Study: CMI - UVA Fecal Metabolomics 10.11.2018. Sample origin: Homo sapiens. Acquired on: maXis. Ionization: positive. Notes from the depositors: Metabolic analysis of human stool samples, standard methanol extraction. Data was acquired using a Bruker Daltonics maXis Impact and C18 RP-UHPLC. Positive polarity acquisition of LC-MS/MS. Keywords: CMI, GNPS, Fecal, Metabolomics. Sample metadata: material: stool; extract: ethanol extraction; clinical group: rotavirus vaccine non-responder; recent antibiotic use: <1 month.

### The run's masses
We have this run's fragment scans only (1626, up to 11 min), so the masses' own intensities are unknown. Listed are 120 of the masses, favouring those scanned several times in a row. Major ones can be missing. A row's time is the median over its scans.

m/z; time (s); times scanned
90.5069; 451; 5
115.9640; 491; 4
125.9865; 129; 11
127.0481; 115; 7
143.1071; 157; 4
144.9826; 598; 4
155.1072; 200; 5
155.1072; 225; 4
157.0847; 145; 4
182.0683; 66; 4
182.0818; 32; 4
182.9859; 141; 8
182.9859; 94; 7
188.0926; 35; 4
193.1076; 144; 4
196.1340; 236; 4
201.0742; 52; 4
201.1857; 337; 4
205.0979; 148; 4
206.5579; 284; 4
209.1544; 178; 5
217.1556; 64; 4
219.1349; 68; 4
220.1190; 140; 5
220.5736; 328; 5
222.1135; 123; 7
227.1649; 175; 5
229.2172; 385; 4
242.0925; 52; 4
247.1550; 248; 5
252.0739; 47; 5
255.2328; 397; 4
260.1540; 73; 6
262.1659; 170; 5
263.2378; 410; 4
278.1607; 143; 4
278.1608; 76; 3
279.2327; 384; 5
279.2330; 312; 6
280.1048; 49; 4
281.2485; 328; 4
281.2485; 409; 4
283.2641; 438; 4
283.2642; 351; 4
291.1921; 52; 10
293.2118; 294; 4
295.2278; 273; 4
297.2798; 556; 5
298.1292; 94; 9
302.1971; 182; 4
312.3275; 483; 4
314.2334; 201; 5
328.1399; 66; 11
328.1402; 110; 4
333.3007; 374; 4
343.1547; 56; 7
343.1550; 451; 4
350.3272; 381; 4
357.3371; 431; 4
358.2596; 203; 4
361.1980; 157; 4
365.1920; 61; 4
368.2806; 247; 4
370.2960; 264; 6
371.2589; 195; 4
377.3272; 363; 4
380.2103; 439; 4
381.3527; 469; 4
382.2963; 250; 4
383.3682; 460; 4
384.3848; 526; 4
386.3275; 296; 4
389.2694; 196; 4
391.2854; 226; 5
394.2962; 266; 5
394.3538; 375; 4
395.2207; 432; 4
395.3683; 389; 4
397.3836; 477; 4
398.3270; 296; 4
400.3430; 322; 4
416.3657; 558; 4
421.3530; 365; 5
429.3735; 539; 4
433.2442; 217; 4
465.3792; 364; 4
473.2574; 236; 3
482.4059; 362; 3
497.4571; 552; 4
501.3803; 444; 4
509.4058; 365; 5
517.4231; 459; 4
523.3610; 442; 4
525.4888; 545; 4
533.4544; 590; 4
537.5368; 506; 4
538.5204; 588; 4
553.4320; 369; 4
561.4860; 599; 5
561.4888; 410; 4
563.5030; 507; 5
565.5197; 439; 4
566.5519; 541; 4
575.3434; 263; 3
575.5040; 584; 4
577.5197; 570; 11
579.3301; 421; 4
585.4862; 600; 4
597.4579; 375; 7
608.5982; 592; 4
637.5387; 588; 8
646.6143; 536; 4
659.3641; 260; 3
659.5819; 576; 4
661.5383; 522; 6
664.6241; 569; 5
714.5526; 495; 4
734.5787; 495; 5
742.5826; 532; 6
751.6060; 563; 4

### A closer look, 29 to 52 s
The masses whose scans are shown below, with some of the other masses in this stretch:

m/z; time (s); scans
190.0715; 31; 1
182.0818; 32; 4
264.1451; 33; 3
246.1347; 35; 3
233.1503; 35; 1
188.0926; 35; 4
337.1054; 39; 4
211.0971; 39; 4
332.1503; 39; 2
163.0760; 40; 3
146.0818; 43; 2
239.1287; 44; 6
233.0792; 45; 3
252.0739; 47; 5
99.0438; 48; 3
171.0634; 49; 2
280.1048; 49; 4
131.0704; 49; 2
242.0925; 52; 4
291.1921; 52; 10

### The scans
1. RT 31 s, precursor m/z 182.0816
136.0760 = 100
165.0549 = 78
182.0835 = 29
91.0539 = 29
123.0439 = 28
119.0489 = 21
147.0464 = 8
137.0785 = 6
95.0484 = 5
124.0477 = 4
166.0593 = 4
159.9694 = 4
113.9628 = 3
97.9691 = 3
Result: Tyrosine, C9H11NO3, [M+H]+, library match (level 2). SMILES NC(Cc1ccc(O)cc1)C(=O)O.
Peaks:
182.0835 C9H12NO3+ precursor
165.0549 C9H9O3+ (loss of NH3)
136.0760 C8H10NO+ (loss of CH2O2)
123.0439 C7H7O2+ (loss of C2H5NO)
119.0489 C8H7O+ (loss of CH5NO2)
95.0484 C6H7O+ (loss of C3H5NO2)
91.0539 C7H7+ (loss of C2H5NO3)

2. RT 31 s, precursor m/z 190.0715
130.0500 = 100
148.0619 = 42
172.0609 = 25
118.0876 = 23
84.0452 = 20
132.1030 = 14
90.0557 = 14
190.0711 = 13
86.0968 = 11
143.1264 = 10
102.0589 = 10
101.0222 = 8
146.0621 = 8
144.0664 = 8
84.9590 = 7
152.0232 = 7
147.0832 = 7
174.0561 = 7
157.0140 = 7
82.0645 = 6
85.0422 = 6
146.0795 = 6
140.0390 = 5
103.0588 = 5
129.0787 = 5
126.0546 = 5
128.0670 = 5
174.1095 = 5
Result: C7H12NO5+; most likely C7H11NO5 as [M+H]+. No structure assigned. Confidence 0.83.
Peaks:
190.0711 C7H12NO5+ precursor
172.0609 C7H10NO4+ (loss of H2O)
144.0664 C6H10NO3+ (loss of CH2O2)
130.0500 C5H8NO3+ (loss of C2H4O2)
126.0546 C6H8NO2+ (loss of CH2O2 + H2O)
90.0557 C3H8NO2+ (loss of C4H4O3)
84.0452 C4H6NO+ (loss of C3H6O4)
82.0645 C5H8N+ (loss of C2H4O5)
Ranked candidates for C7H11NO5 [M+H]+:
N-acetyl-dl-glutamic acid, CC(=O)NC(CCC(=O)O)C(=O)O, p=0.35
none of these, p=0.65

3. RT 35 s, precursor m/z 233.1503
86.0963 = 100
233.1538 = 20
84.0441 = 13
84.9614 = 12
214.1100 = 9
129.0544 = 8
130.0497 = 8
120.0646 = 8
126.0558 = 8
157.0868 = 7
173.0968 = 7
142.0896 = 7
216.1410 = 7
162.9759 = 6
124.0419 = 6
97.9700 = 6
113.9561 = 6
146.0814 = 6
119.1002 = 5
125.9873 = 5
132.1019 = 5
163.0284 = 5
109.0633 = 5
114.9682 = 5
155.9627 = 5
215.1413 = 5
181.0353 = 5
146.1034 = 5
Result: Composition C10H21N2O4+; not identified further. Confidence 0.95. Class: Carboxylic acids and derivatives.
Peaks:
157.0868 C8H13O3+ (loss of C2H8N2O)
146.0814 C6H12NO3+ (loss of C4H9NO)
132.1019 C6H14NO2+ (loss of C4H7NO2)
130.0497 C5H8NO3+ (loss of C5H13NO)
129.0544 C6H9O3+ (loss of C4H12N2O)
126.0558 C6H8NO2+
86.0963 C5H12N+ (loss of C5H9NO4)
84.0441 C4H6NO+ (loss of C6H15NO3)

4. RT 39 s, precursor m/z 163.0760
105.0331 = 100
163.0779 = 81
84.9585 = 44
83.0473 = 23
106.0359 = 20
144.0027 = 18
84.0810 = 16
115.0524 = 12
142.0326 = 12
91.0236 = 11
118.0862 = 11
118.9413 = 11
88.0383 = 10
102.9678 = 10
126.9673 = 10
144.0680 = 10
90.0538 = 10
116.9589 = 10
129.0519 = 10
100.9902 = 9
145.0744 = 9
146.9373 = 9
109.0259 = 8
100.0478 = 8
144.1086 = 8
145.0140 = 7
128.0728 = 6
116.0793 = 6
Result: Low-mass fragments fit 84.0810 C5H10N+. Possible markers: 84.0810 (lysine or pipecolate immonium). No confident formula. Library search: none.

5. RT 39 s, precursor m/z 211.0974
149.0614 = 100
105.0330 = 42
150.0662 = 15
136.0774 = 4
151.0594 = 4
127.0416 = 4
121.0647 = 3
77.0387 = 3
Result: Composition C11H15O4+; not identified further. A better scan would help confirm this.

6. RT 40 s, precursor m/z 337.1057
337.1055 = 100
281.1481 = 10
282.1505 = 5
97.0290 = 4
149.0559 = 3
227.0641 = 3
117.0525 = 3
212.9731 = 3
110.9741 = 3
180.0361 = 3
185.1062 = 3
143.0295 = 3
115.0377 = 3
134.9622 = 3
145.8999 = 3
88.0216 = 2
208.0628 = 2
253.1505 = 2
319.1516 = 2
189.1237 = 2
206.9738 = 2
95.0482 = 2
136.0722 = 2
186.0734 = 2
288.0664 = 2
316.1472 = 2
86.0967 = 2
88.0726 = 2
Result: Losses from the precursor: C5H7NO3 to 208.0628. Low-mass fragments fit 97.0290 C5H5O2+, 86.0967 C5H12N+. Possible markers: 86.0967 (leucine or isoleucine immonium). No confident formula. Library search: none.

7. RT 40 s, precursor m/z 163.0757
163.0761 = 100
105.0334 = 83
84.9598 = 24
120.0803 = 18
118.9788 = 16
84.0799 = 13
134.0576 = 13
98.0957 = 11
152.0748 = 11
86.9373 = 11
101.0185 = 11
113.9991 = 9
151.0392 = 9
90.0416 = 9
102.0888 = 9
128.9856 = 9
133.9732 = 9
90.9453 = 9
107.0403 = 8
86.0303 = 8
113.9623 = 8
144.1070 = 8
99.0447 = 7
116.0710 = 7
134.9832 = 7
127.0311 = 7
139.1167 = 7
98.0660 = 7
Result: No confident formula. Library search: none.

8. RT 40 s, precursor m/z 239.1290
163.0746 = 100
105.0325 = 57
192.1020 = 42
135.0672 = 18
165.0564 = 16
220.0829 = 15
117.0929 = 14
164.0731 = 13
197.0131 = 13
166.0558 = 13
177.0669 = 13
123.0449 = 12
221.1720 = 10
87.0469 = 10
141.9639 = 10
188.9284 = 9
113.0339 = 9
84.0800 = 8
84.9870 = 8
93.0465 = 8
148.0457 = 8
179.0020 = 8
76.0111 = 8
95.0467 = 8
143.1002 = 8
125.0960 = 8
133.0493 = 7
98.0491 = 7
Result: Tentative composition C13H19O4+. A better scan would help confirm this.

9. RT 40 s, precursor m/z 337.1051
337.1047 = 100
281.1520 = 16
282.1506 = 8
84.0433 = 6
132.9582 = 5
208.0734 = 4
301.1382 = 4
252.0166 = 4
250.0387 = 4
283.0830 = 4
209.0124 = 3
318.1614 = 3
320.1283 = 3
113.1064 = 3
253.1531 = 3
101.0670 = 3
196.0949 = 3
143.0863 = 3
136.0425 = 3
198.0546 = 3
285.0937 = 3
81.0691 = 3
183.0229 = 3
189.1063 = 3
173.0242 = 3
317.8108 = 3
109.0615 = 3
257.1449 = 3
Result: Composition C18H18NaO5+; not identified further. This ion alone may not settle the call.

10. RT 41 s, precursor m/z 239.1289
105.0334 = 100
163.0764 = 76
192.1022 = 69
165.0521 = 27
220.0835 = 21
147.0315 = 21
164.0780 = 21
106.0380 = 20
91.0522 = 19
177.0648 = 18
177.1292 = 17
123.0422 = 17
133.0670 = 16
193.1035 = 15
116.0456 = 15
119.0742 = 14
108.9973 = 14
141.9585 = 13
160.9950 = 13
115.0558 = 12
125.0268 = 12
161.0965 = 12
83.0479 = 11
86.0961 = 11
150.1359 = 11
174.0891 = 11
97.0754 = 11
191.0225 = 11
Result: Low-mass fragments fit 86.0961 C5H12N+. No confident formula. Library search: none.

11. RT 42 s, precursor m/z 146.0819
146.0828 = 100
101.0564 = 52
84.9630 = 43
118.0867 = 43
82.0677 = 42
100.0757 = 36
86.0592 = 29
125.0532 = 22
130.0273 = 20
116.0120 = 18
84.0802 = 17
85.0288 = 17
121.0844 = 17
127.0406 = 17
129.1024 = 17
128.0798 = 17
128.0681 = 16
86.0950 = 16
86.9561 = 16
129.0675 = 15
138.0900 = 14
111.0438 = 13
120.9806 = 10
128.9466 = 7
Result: Tentative composition C6H12NO3+.

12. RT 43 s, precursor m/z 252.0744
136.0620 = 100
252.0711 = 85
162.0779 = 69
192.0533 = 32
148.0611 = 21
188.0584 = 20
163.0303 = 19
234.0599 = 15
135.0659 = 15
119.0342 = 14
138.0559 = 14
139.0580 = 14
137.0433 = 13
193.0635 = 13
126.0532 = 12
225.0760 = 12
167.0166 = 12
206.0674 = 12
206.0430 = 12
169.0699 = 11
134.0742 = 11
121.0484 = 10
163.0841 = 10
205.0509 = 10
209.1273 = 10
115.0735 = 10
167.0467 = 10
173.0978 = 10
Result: Losses from the precursor: C2H4O2 to 192.0533, CH2O2 + H2O to 188.0584. Candidate ion formulas, none certain: C9H10N5O4+, score 0.73. If right, neutral C9H9N5O4, [M+H]+. Assuming C9H10N5O4+: peaks explained: 206.0674 C8H8N5O2+, 162.0779 C7H8N5+, 138.0559 C7H8NO2+, 136.0620 C5H6N5+, 135.0659 C6H7N4+, 119.0342 C4H7O4+. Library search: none.

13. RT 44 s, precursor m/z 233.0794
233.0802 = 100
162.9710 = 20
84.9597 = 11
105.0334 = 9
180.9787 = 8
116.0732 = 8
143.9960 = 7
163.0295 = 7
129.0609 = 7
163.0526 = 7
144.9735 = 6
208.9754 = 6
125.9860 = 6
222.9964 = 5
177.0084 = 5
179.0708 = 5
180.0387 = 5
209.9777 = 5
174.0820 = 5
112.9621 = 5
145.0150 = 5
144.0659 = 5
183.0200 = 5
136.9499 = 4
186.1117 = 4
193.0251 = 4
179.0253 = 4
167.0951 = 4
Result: Composition C11H14NaO4+; not identified further. This ion alone may not settle the call.

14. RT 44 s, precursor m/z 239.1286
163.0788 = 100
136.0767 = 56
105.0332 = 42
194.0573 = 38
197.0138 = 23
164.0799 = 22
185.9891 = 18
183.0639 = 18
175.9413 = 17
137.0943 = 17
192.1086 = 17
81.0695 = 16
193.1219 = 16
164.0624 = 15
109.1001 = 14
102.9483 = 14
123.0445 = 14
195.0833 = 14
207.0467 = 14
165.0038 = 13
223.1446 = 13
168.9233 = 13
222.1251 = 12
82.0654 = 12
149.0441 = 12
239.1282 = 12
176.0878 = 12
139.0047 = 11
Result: Tentative composition C13H19O4+. Some main peaks are unassigned, so the spectrum may be mixed.

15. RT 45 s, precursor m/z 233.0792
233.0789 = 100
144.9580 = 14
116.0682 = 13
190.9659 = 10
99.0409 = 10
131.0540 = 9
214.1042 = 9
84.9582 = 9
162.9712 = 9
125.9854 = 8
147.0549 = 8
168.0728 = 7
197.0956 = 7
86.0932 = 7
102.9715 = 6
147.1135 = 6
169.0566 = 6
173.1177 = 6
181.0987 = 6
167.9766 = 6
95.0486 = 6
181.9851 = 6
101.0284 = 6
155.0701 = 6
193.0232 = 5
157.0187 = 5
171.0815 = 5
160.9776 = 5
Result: Tentative composition C11H14NaO4+. This ion alone may not settle the call.

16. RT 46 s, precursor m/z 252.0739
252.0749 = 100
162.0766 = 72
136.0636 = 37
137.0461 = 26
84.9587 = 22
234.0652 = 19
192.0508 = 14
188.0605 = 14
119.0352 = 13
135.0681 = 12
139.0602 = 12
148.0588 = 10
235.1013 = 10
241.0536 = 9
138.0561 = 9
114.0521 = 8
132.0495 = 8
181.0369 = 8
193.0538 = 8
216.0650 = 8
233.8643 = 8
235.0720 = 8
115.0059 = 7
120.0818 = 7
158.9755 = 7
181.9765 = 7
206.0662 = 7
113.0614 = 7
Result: Low-mass fragments fit 137.0461 C5H5N4O+. No confident formula. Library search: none.

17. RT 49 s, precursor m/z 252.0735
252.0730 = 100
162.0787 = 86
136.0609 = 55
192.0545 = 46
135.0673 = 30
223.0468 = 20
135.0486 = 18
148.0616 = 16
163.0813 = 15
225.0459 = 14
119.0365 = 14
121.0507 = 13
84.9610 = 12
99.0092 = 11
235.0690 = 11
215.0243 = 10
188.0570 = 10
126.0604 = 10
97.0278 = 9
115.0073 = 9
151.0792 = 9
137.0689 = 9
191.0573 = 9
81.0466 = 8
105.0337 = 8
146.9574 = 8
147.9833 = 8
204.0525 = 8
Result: Tentative composition C9H10N5O4+.

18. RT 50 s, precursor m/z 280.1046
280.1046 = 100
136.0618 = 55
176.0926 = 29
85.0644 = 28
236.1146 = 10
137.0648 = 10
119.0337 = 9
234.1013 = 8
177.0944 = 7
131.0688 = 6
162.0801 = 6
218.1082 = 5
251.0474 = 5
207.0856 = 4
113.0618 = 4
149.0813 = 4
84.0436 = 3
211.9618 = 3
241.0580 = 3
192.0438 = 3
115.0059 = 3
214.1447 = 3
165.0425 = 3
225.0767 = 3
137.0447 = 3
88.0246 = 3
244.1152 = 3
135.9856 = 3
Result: Composition C11H14N5O4+; not identified further. Confidence 0.98.
Peaks:
280.1046 C11H14N5O4+ precursor
236.1146 C10H14N5O2+ (loss of CO2)
136.0618 C5H6N5+ (loss of C6H8O4)
119.0337 C4H7O4+ (loss of C7H7N5)
85.0644 C5H9O+ (loss of C6H5N5O3)
Ranked candidates for C11H13N5O4 [M+H]+:
decoyinine, C=C1OC(CO)(n2cnc3c(N)ncnc32)C(O)C1O, p=0.26
Nc1ncnc2c1ncn2C12COCC(O1)C(O)C2O, p=0.03
none of these, p=0.71

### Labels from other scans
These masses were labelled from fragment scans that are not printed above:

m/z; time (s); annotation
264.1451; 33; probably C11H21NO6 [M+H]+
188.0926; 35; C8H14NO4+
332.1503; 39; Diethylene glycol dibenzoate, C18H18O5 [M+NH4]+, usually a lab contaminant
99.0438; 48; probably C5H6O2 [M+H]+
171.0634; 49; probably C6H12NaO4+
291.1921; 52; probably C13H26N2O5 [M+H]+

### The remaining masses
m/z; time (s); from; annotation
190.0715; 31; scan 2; probably C7H11NO5 [M+H]+
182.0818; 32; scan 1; putatively Tyrosine, C9H11NO3 [M+H]+
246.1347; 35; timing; probably [M+H-H2O]+ of the molecule that gives 264.1451 (C11H21NO6)
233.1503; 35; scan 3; C10H21N2O4+
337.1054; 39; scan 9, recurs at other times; probably C18H18NaO5+ (perhaps background, or a peak's tail)
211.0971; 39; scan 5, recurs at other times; probably C11H15O4+ (perhaps background, or a peak's tail)
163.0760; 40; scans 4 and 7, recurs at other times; unlabelled (perhaps background, or a peak's tail)
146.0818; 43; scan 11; tentatively C6H12NO3+
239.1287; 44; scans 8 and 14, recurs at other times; tentatively C13H19O4+ (perhaps background, or a peak's tail)
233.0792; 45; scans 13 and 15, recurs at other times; probably C11H14NaO4+ (perhaps background, or a peak's tail)
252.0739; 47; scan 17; tentatively C9H10N5O4+
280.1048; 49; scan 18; C11H14N5O4+
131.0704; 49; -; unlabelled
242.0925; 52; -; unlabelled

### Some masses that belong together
- At 33 s, 2 masses probably come from one molecule, C11H21NO6: 264.1451 [M+H]+ and 246.1347 [M+H-H2O]+.